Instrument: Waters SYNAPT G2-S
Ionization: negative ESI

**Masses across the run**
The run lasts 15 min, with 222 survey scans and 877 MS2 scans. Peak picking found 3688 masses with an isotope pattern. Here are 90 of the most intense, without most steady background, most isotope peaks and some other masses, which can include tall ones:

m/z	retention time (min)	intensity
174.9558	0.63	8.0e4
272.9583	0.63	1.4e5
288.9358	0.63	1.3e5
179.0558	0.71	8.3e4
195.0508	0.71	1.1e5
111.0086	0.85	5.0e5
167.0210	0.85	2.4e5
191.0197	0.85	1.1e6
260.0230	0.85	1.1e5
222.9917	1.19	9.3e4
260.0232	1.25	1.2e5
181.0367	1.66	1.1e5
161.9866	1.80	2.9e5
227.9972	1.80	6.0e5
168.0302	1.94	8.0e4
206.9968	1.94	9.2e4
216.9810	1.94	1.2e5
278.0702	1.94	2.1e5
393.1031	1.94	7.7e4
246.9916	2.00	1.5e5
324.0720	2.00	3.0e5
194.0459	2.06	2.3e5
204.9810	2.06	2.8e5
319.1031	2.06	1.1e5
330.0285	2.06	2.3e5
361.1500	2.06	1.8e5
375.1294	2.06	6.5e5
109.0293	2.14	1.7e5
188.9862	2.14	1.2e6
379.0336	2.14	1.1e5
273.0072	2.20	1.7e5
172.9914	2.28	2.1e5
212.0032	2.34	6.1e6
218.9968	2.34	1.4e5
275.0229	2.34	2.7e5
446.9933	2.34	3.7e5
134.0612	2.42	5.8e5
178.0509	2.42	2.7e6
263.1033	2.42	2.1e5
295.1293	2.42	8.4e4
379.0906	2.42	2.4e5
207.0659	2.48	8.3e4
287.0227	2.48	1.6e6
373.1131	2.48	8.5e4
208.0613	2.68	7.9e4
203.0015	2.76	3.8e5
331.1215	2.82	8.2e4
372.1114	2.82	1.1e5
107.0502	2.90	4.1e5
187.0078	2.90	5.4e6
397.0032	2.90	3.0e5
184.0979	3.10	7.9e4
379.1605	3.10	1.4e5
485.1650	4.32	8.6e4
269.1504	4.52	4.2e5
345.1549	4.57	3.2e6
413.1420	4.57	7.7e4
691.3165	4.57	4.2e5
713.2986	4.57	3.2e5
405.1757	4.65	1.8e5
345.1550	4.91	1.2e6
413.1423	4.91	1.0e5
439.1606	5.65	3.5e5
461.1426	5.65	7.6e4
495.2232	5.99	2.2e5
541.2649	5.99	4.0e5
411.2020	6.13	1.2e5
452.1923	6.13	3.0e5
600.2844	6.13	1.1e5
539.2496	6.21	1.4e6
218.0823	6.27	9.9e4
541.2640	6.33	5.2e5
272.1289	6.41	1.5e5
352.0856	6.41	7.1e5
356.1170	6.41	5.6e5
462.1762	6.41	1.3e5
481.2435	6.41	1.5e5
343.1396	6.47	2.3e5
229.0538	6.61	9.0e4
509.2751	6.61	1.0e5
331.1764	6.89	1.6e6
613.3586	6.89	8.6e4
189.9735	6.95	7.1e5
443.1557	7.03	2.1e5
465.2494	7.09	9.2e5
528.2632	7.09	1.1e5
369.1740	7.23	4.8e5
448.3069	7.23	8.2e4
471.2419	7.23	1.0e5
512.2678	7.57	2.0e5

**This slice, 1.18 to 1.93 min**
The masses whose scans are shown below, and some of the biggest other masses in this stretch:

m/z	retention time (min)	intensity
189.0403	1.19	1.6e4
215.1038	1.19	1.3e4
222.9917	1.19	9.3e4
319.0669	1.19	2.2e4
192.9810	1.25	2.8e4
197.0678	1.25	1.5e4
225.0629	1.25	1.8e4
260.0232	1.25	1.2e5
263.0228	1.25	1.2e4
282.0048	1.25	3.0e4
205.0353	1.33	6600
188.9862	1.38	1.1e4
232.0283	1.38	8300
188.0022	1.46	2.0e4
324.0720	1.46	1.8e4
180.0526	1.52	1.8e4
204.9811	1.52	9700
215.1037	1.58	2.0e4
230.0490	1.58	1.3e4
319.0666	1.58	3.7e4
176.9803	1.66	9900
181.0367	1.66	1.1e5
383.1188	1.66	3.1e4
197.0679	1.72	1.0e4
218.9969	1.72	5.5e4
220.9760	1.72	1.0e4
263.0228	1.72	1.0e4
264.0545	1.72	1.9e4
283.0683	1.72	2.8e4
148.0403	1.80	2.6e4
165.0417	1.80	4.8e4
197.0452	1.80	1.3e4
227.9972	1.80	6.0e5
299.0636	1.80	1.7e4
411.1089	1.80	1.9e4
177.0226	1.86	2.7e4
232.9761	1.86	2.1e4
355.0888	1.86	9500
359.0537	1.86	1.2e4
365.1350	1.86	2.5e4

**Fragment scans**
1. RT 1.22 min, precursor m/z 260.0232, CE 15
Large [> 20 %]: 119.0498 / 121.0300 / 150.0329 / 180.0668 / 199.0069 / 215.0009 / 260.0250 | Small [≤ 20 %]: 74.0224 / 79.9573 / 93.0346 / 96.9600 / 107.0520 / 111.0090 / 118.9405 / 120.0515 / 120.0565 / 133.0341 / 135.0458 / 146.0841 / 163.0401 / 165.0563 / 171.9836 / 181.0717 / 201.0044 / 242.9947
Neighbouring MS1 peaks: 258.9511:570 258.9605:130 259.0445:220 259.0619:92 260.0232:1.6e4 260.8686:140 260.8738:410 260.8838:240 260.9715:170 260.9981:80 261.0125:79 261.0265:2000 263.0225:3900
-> Composition C9H10NO6S-; not identified further. Class: Carboxylic acids and derivatives.

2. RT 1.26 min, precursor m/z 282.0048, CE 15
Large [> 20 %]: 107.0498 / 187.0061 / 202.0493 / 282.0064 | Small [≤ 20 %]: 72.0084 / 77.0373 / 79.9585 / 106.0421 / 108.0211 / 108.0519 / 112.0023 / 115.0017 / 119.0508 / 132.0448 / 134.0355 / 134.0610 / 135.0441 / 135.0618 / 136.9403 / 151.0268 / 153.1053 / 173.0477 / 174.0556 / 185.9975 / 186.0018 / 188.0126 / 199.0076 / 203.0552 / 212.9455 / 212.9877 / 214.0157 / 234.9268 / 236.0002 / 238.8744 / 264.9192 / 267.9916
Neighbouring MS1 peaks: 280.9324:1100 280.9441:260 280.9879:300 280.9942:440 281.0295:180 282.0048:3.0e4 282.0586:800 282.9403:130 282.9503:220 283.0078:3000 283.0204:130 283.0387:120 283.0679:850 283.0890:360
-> Composition C9H9NNaO6S-; not identified further. Another ion of the same compound would help confirm this.

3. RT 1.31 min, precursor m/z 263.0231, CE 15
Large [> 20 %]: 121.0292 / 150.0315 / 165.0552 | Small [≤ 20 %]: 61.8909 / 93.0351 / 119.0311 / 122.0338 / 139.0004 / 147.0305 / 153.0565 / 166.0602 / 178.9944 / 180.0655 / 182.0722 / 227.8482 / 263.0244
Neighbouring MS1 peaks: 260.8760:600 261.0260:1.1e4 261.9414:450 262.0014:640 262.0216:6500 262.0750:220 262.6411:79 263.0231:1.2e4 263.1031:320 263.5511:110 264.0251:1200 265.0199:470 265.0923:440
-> Best ion formula, uncertain: C9H11O7S-.
Ranked candidates for C9H12O7S [M-H]-:
COc1cc(C(O)CO)ccc1OS(=O)(=O)O: 46%
other: 54%

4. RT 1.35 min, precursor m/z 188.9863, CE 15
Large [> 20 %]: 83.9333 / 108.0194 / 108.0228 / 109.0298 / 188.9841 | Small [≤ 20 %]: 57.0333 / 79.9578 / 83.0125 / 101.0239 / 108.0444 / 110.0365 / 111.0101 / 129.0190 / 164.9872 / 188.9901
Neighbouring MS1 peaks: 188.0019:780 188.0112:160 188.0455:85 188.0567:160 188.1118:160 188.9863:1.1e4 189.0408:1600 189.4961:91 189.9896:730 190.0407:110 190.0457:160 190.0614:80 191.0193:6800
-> C6H5O5S-; most likely C6H6O5S as [M-H]-. No structure assigned.
Ranked candidates for C6H6O5S [M-H]-:
Pyrocatechol sulfate, O=S(=O)(O)Oc1ccccc1O: 5%
Quinol sulfate, O=S(=O)(O)Oc1ccc(O)cc1: 5%
Dobesilic acid, O=S(=O)(O)c1cc(O)ccc1O: 4%
other: 86%

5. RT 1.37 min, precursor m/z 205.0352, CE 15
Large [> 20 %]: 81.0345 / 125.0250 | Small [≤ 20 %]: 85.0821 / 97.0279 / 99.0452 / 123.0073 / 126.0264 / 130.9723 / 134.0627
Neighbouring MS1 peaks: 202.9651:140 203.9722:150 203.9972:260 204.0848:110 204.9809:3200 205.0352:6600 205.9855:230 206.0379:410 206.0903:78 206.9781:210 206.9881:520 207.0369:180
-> C7H9O7-; most likely C7H10O7 as [M-H]-. No structure assigned. Class: Carboxylic acids and derivatives.
Ranked candidates for C7H10O7 [M-H]-:
3-(carboxymethyl)-3-hydroxypentanedioic acid, O=C(O)CC(O)(CC(=O)O)CC(=O)O: 13%
Homocitric acid, O=C(O)CCC(O)(CC(=O)O)C(=O)O: 9%
2-methylcitrate, CC(C(=O)O)C(O)(CC(=O)O)C(=O)O: 7%
2-methylisocitrate, CC(O)(C(=O)O)C(CC(=O)O)C(=O)O: 3%
other: 68%

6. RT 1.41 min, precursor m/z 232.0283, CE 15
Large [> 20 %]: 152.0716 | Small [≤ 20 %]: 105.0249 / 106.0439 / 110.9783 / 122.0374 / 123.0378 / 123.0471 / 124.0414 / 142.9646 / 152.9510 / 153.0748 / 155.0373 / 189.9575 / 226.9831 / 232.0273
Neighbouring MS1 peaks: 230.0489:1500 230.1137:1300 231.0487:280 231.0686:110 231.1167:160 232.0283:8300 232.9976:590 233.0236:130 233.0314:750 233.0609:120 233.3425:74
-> C8H10NO5S-; most likely C8H11NO5S as [M-H]-. No structure assigned. Class: Organic sulfuric acids and derivatives.
Ranked candidates for C8H11NO5S [M-H]-:
dopamine 3-O-sulfate, NCCc1ccc(O)c(OS(=O)(=O)O)c1: 10%
dopamine 4-O-sulfate, NCCc1ccc(OS(=O)(=O)O)c(O)c1: 9%
other: 81%

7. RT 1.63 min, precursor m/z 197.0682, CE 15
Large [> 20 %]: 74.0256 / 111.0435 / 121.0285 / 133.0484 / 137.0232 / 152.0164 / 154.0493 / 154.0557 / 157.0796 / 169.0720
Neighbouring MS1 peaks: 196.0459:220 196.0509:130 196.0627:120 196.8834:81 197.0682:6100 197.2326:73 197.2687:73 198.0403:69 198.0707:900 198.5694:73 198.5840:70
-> C7H9N4O3-; most likely C7H10N4O3 as [M-H]-. No structure assigned. This scan alone may not settle the call.
Ranked candidates for C7H10N4O3 [M-H]-:
CN(C=O)c1c(N)[nH]c(=O)n(C)c1=O: 5%
CNc1[nH]c(=O)[nH]c(=O)c1N(C)C=O: 5%
6-Amino-5-(N-methylformylamino)-1-methyluracil, CN(C=O)c1c(N)n(C)c(=O)[nH]c1=O: 4%
6-Amino-5-formamido-1,3-dimethyluracil, Cn1c(N)c(NC=O)c(=O)n(C)c1=O: 3%
other: 83%

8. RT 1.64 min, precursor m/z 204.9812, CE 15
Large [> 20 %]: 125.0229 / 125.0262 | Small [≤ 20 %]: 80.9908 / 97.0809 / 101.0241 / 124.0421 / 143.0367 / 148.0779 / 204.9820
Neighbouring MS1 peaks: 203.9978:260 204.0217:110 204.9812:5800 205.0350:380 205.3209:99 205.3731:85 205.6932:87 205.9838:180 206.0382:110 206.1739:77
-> Composition C6H5O6S-; not identified further. This scan alone may not settle the call. Much of the strong signal is not assigned to this ion.

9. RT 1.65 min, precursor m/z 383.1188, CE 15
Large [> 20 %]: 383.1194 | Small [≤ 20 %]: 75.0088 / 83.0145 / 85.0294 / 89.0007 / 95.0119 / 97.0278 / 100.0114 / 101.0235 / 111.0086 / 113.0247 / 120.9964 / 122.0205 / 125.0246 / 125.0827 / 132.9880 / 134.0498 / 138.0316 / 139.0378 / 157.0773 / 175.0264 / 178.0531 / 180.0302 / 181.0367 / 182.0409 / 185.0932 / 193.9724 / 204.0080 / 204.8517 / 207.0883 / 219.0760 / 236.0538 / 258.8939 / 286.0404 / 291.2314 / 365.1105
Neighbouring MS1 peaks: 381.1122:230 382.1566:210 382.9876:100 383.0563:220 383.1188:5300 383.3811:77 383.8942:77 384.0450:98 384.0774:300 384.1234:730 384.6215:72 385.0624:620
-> Best ion formula, uncertain: C14H23O12-.

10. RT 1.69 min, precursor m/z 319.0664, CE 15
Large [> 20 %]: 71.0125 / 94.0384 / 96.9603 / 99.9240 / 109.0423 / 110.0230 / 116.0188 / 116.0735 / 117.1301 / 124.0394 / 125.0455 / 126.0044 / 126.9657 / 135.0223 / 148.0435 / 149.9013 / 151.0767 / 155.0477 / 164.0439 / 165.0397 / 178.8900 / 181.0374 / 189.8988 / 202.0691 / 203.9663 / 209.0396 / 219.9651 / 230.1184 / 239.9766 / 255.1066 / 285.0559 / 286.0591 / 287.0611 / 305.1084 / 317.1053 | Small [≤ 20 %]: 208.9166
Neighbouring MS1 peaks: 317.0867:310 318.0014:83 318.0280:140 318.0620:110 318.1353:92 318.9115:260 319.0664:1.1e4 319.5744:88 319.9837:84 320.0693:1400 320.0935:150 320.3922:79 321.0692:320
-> Best ion formula, uncertain: C12H15O10-. This scan alone may not settle the call. Much of the strong signal is not assigned to this ion.

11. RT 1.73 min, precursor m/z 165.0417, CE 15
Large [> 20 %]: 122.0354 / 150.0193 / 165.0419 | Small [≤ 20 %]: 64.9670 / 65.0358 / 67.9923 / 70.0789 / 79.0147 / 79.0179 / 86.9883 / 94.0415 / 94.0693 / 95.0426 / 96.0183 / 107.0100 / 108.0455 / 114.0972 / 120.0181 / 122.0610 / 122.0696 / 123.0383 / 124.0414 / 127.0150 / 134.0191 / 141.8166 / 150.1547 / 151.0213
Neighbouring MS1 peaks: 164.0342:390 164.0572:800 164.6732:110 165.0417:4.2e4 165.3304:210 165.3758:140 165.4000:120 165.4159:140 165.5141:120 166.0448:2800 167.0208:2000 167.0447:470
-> C6H5N4O2-; most likely C6H6N4O2 as [M-H]-. No structure assigned. Class: Imidazopyrimidines. This scan alone may not settle the call.
Ranked candidates for C6H6N4O2 [M-H]-:
3-Methylxanthine, Cn1c(=O)[nH]c(=O)c2[nH]cnc21: 26%
8-methyl-3,5-dihydropurine-2,6-dione, CC1=NC2C(=O)NC(=O)NC2=N1: 15%
6-methyl-7,9-dihydro-1H-purine-2,8-dione, Cc1[nH]c(=O)nc2[nH]c(=O)[nH]c12: 8%
3-methyl-7,9-dihydropurine-6,8-dione, Cn1cnc(=O)c2[nH]c(=O)[nH]c21: 6%
other: 45%

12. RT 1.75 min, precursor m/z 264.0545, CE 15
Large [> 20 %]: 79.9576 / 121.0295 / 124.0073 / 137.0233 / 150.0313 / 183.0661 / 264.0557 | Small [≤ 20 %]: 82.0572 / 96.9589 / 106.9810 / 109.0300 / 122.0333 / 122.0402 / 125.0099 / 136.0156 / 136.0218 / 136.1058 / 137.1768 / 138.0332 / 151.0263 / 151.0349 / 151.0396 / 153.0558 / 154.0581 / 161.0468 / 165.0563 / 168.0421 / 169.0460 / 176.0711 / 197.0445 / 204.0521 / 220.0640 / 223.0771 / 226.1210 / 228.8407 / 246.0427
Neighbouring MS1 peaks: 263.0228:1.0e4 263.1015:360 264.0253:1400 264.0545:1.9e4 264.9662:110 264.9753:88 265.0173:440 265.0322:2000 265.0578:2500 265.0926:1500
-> Best ion formula, uncertain: C9H14NO6S-.

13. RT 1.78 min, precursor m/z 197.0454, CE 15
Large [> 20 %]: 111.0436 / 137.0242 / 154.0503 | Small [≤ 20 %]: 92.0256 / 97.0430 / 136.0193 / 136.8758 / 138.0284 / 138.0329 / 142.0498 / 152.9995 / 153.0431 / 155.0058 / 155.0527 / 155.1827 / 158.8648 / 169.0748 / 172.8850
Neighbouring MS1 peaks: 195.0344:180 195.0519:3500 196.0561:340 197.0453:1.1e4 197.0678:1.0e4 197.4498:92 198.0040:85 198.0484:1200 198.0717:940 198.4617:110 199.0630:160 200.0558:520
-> Composition C9H9O5-; not identified further. The spectrum may be mixed.

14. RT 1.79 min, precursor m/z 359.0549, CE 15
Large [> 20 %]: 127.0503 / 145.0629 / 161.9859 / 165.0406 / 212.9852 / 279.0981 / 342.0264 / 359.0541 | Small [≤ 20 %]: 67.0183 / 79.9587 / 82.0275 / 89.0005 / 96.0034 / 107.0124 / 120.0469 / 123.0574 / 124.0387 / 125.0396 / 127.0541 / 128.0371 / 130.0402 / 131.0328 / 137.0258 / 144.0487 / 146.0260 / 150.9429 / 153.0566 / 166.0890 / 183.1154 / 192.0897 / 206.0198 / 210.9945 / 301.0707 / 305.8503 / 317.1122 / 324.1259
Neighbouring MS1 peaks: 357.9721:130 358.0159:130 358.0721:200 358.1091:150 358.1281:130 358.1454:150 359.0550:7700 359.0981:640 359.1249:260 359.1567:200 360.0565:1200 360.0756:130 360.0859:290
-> C13H15N2O8S-; most likely C13H16N2O8S as [M-H]-. No structure assigned. Class: Carboxylic acids and derivatives. This scan alone may not settle the call.
Ranked candidates for C13H16N2O8S [M-H]-:
NC(=O)CCC(NC(=O)Cc1ccc(OS(=O)(=O)O)cc1)C(=O)O (in silico): 15%
NC(=O)CCC(NC(=O)Cc1cccc(OS(=O)(=O)O)c1)C(=O)O (in silico): 4%
other: 81%

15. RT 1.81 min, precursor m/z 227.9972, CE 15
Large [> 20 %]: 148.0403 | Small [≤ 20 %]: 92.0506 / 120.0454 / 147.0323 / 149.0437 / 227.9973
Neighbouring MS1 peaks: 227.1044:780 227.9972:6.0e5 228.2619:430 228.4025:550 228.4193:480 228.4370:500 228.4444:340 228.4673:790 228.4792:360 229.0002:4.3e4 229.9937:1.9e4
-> Composition C8H6NO5S-; not identified further.

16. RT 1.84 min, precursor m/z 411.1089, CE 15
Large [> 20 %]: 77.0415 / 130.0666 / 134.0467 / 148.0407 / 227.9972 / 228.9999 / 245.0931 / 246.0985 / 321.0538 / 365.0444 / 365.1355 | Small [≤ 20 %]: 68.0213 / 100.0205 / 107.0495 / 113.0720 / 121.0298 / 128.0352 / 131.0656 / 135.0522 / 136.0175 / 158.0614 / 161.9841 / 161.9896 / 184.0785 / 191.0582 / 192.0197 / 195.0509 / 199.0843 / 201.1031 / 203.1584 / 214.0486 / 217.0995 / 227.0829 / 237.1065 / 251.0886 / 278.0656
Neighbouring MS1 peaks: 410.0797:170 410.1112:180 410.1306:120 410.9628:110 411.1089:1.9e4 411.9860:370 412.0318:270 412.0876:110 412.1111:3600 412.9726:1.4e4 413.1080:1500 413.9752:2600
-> Unknown.

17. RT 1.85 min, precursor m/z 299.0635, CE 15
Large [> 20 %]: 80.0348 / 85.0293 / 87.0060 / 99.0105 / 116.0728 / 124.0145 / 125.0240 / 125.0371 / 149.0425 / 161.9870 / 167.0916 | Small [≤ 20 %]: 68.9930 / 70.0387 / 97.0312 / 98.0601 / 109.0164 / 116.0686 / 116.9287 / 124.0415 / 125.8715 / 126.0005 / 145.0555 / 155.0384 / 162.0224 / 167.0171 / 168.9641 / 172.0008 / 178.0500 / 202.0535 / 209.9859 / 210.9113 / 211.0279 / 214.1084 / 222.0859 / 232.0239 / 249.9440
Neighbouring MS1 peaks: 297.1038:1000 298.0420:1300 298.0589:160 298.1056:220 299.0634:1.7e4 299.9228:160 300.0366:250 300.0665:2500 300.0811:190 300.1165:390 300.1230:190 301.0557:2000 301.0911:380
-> Best ion formula, uncertain: C10H11N4O7-. This scan alone may not settle the call.

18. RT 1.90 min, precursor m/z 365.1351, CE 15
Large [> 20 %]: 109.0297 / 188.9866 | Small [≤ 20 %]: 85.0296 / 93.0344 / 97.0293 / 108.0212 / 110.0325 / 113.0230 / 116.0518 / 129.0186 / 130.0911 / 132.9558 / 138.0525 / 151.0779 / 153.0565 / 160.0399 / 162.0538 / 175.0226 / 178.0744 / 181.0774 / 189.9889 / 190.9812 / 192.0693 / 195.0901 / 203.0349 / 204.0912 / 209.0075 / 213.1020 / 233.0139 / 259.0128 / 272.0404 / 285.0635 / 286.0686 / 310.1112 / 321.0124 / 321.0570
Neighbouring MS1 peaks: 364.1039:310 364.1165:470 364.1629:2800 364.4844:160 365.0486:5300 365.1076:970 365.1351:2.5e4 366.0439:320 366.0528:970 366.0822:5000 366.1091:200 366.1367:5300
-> Composition C17H21N2O7-; not identified further. This scan alone may not settle the call.

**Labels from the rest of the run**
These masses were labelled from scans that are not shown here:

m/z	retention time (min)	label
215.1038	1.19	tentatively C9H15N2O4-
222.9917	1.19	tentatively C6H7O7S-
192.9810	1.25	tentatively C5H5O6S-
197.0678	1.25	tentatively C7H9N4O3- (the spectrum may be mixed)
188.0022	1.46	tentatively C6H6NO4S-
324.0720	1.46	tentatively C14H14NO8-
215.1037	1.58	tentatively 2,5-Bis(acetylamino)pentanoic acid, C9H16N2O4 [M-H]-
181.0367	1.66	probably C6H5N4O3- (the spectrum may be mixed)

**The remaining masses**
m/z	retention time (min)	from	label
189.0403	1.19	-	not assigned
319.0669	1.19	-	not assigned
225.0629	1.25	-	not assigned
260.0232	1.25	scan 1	C9H10NO6S-
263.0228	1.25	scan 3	tentatively C9H11O7S-
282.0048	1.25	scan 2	probably C9H9NNaO6S-
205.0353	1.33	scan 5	probably C7H10O7 [M-H]-
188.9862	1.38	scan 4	probably C6H6O5S [M-H]-
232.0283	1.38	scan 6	probably C8H11NO5S [M-H]-
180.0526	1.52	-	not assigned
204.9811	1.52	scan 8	probably C6H5O6S- (the spectrum may be mixed)
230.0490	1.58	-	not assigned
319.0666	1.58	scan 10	tentatively C12H15O10- (the spectrum may be mixed)
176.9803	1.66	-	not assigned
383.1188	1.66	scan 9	tentatively C14H23O12-
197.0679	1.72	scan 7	probably C7H10N4O3 [M-H]-
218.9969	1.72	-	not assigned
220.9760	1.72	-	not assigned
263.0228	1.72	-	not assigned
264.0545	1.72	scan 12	tentatively C9H14NO6S-
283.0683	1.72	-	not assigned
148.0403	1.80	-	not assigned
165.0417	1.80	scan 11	probably C6H6N4O2 [M-H]-
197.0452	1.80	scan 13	probably C9H9O5- (the spectrum may be mixed)
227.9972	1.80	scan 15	C8H6NO5S-
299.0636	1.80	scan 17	tentatively C10H11N4O7-
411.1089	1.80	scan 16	not assigned
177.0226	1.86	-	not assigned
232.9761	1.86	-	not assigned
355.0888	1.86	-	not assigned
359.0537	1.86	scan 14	probably C13H16N2O8S [M-H]-
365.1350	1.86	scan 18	probably C17H21N2O7-